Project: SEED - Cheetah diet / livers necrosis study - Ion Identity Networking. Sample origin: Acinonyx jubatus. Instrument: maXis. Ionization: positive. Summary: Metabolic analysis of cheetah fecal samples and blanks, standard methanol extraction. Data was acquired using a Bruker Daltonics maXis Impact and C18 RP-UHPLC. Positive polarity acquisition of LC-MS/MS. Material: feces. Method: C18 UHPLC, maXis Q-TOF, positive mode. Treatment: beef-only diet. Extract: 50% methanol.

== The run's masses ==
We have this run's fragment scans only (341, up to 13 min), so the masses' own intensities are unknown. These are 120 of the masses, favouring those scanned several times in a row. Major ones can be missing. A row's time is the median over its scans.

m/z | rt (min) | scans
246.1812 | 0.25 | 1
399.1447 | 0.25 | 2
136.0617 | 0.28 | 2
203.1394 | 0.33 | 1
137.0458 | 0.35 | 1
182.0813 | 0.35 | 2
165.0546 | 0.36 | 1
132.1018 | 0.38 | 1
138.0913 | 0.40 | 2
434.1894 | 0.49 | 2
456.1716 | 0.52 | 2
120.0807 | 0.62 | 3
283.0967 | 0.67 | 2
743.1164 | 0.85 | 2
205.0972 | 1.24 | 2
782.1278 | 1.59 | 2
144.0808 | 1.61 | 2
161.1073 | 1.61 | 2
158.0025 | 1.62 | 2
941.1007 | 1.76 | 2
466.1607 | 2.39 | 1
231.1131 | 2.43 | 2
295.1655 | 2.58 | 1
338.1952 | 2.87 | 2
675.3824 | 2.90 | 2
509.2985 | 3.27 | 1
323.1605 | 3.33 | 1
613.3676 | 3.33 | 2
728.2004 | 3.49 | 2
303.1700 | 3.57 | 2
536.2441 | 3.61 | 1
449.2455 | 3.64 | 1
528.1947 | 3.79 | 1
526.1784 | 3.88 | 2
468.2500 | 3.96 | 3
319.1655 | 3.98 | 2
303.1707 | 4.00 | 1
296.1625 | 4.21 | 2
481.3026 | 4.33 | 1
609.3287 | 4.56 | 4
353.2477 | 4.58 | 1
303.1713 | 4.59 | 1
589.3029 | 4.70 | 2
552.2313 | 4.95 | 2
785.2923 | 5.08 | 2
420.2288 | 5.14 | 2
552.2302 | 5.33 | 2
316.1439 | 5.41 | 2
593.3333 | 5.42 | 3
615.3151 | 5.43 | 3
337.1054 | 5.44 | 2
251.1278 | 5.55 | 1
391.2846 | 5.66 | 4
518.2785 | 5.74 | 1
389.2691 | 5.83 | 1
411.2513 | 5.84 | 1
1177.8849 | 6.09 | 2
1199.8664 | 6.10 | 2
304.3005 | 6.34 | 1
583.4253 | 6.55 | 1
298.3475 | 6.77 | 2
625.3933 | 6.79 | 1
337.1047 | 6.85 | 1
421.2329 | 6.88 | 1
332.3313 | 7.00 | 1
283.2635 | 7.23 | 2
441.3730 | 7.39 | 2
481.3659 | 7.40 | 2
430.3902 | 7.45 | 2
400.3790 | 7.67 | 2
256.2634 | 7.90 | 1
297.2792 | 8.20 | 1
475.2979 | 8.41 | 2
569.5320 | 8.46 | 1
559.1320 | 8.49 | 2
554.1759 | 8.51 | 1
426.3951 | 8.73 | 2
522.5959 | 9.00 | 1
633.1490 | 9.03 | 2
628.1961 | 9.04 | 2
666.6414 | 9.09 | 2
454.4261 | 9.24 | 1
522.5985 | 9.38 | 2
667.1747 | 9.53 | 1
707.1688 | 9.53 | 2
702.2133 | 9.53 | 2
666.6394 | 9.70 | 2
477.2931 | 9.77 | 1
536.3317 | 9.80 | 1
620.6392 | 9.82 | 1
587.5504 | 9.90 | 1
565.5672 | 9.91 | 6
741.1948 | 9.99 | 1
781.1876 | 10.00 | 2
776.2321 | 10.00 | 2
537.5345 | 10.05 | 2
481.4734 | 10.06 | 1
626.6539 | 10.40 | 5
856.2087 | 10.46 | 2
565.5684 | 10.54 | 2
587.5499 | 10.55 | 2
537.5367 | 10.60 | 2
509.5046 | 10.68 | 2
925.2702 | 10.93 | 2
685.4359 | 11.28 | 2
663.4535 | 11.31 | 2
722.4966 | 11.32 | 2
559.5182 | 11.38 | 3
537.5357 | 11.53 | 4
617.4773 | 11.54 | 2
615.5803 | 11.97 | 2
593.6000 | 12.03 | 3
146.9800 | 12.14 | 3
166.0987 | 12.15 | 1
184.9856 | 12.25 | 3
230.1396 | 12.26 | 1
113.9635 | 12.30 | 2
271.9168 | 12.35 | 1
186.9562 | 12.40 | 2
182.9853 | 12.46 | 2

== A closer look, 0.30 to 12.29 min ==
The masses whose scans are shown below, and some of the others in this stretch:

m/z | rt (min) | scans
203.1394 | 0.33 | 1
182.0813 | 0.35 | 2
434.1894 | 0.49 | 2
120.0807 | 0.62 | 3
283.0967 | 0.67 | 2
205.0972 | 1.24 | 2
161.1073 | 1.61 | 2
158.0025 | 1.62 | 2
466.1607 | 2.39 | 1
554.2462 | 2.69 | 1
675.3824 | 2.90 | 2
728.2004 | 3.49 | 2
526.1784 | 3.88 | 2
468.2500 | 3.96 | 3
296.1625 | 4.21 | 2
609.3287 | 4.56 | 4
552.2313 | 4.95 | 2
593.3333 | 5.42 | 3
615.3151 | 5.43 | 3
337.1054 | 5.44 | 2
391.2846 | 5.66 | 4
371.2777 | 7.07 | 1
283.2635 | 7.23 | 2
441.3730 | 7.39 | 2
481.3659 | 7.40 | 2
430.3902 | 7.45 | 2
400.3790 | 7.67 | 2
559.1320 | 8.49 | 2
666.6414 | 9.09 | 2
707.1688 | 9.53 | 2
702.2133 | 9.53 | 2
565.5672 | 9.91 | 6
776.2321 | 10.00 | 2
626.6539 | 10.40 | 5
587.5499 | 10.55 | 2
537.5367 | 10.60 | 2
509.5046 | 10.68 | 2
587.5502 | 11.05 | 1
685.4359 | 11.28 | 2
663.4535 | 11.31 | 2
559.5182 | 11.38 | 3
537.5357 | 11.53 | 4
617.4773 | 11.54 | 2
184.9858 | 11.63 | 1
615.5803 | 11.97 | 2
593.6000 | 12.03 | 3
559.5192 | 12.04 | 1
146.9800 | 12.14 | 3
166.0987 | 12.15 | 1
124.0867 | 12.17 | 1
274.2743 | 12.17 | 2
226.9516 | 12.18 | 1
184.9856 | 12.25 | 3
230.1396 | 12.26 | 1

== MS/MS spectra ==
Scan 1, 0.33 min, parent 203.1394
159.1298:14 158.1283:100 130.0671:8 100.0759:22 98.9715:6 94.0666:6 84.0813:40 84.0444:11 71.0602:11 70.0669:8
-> Tentative composition C9H19N2O3+. Another ion of the same compound would help confirm this. Much of the strong signal is not assigned to this ion.

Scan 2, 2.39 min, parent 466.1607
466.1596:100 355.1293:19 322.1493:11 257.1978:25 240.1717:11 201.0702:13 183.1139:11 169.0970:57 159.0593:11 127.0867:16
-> Small ions: 169.0970 C8H13N2O2+, 127.0867 C6H11N2O+.

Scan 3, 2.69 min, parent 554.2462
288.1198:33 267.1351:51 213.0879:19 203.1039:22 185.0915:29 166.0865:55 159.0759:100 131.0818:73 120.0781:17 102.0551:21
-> Tentative composition C24H36N5O10+. Another ion of the same compound would help confirm this. (p = 0.56).
Annotated peaks: 288.1198 C11H18N3O6+ | 213.0879 C9H13N2O4+ | 185.0915 C8H13N2O3+ | 166.0865 C9H12NO2+ | 159.0759 C6H11N2O3+ | 131.0818 C5H11N2O2+ | 102.0551 C4H8NO2+

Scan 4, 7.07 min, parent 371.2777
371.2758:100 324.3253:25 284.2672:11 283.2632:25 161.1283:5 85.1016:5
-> Small ions: 161.1283 C7H17N2O2+, 85.1016 C6H13+.

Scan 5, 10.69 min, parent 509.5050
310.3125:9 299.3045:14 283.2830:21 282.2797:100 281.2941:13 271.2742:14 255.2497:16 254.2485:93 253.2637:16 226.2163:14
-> [M+H]+ of C32H64N2O2; a weak lead is N-[2-(tetradecanoylamino)ethyl]hexadecanamide, CCCCCCCCCCCCCCCC(=O)NCCNC(=O)CCCCCCCCCCCCC or something close to it. (p = 0.50). Likely class: Fatty Acyls.
Annotated peaks: 282.2797 C18H36NO+ | 281.2941 C18H37N2+ | 271.2742 C16H35N2O+ | 254.2485 C16H32NO+ | 253.2637 C16H33N2+ | 226.2163 C14H28NO+

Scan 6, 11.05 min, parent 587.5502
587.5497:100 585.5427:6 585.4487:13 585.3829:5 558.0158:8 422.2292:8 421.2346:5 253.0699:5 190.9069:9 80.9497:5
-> Reads as inorganic or metal-containing ion. A better scan would help confirm this. (p = 0.78)

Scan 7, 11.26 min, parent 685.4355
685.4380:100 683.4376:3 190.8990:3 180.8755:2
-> The ion is C42H63NaO4P+. Another ion of the same compound would help confirm this.

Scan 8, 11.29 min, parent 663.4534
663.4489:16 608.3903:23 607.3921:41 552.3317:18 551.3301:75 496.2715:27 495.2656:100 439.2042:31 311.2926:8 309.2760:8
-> [M+H]+, C42H63O4P, O(c1ccc(C(C)(C)C)cc1C(C)(C)C)P(=O)(Oc1ccc(C(C)(C)C)cc1C(C)(C)C)Oc1ccc(C(C)(C)C)cc1C(C)(C)C, Tris(2,4-di-tert-butylphenyl)phosphate [level 2].
Annotated peaks: 663.4489 C42H64O4P+ precursor | 607.3921 C38H56O4P+ (C4H8 lost) | 551.3301 C34H48O4P+ | 495.2656 C30H40O4P+ | 439.2042 C26H32O4P+

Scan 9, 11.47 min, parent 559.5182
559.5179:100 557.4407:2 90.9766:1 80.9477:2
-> Reads as inorganic or metal-containing ion. A better scan would help confirm this. (p = 0.78)

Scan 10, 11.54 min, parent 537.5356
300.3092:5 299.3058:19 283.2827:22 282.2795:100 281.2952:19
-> [M+H]+ of C34H68N2O2; a weak lead is N-[2-(hexadecanoylamino)ethyl]hexadecanamide, CCCCCCCCCCCCCCCC(=O)NCCNC(=O)CCCCCCCCCCCCCCC or something close to it. (p = 0.68). Likely class: Fatty Acyls.
Annotated peaks: 299.3058 C18H39N2O+ | 282.2795 C18H36NO+ | 281.2952 C18H37N2+

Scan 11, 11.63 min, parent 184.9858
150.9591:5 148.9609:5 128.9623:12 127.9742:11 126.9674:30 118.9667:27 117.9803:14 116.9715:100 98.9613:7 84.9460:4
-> Reads as inorganic or metal-containing ion. (p = 0.80)

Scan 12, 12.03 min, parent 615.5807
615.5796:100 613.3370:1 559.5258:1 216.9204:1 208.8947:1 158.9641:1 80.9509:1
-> The ion is C38H76N2NaO2+. Another ion of the same compound would help confirm this.

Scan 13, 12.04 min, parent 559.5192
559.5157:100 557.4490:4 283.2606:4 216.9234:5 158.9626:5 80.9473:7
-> Reads as inorganic or metal-containing ion. (p = 0.80)

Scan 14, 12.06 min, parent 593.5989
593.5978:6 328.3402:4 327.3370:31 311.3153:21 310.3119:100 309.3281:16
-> Tentative composition C38H77N2O2+. This spectrum alone may not be enough to confirm it.

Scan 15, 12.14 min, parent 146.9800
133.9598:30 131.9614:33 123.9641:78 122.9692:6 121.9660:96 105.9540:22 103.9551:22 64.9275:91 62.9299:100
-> Reads as inorganic or metal-containing ion. (p = 0.80)

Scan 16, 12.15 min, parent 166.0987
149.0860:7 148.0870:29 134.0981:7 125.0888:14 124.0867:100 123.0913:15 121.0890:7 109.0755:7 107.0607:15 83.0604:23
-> Neutral losses: H2O to 148.0870. Small ions: 148.0870 C8H10N3+, 124.0867 C6H10N3+, 123.0913 C7H11N2+, 109.0755 C6H9N2+, 107.0607 C6H7N2+, 83.0604 C4H7N2+.

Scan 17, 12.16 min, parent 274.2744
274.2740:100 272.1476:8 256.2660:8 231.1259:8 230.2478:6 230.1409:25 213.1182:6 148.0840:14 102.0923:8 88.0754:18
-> Tentative composition C16H36NO2+.

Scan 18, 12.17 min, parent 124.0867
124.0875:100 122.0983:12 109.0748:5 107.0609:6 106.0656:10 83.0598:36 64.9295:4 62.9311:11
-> The ion is C6H10N3+.

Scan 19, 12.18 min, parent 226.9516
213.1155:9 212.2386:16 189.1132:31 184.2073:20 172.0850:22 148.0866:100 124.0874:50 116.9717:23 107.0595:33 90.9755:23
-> Reads as salt cluster ion. A better scan would help confirm this. (p = 0.78)

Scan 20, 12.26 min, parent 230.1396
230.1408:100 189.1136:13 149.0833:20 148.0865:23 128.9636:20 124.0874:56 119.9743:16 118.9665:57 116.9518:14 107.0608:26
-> Tentative composition C12H16N5+.

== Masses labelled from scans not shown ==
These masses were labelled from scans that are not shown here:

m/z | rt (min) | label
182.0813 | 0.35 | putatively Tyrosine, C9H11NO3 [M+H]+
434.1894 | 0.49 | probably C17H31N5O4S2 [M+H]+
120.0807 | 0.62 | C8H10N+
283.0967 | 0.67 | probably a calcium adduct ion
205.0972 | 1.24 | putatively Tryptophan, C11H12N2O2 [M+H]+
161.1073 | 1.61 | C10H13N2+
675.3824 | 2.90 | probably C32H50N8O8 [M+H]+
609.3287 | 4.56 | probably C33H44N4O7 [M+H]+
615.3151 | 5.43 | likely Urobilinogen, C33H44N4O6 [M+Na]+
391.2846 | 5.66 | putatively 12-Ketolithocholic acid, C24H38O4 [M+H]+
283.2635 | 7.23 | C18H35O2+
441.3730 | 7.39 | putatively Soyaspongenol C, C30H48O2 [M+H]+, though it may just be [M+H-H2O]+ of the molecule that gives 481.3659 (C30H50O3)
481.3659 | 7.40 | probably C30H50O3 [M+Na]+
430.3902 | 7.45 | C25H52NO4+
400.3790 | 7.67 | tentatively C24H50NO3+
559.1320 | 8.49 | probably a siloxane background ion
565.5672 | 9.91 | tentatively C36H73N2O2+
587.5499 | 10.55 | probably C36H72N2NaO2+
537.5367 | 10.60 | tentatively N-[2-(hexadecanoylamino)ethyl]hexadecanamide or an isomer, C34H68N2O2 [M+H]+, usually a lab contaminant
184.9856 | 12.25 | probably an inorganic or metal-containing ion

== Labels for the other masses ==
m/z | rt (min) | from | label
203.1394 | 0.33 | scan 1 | tentatively C9H19N2O3+ (the spectrum may be mixed)
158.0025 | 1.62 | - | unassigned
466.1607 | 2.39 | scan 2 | unassigned
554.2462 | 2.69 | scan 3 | tentatively C24H36N5O10+
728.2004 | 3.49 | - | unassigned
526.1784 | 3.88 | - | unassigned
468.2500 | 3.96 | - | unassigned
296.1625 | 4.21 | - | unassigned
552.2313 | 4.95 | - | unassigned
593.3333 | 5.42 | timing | probably [M+H]+ of the molecule that gives 615.3151 (likely Urobilinogen)
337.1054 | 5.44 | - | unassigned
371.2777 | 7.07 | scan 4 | unassigned
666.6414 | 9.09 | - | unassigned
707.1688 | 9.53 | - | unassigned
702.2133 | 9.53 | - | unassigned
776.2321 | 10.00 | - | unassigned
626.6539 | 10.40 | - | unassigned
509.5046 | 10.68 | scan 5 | tentatively N-[2-(tetradecanoylamino)ethyl]hexadecanamide or an isomer, C32H64N2O2 [M+H]+, usually a lab contaminant
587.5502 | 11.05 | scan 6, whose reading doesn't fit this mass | unassigned
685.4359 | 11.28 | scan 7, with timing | probably [M+Na]+ of the molecule that gives 663.4535 (putatively Tris(2,4-di-tert-butylphenyl)phosphate), usually a lab contaminant
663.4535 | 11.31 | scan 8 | putatively Tris(2,4-di-tert-butylphenyl)phosphate, C42H63O4P [M+H]+, usually a lab contaminant
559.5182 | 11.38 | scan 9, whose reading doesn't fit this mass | unassigned
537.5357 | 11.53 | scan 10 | tentatively N-[2-(hexadecanoylamino)ethyl]hexadecanamide or an isomer, C34H68N2O2 [M+H]+, usually a lab contaminant
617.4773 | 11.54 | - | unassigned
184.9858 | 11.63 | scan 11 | probably an inorganic or metal-containing ion
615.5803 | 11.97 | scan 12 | probably C38H76N2NaO2+
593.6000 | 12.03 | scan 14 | tentatively C38H77N2O2+
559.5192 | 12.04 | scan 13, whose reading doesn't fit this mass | unassigned
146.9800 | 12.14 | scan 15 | probably an inorganic or metal-containing ion
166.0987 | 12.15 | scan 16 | unassigned
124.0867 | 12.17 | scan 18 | probably C6H10N3+
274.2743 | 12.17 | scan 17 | tentatively C16H36NO2+
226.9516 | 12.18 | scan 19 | probably a salt cluster ion
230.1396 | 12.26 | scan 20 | tentatively C12H16N5+

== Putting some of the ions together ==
- At 5.43 min, 2 masses probably come from one molecule, likely Urobilinogen (C33H44N4O6): 615.3151 [M+Na]+ and 593.3333 [M+H]+.
- At 11.31 min, 2 masses probably come from one molecule, putatively Tris(2,4-di-tert-butylphenyl)phosphate (C42H63O4P), usually a lab contaminant: 663.4535 [M+H]+ and 685.4359 [M+Na]+.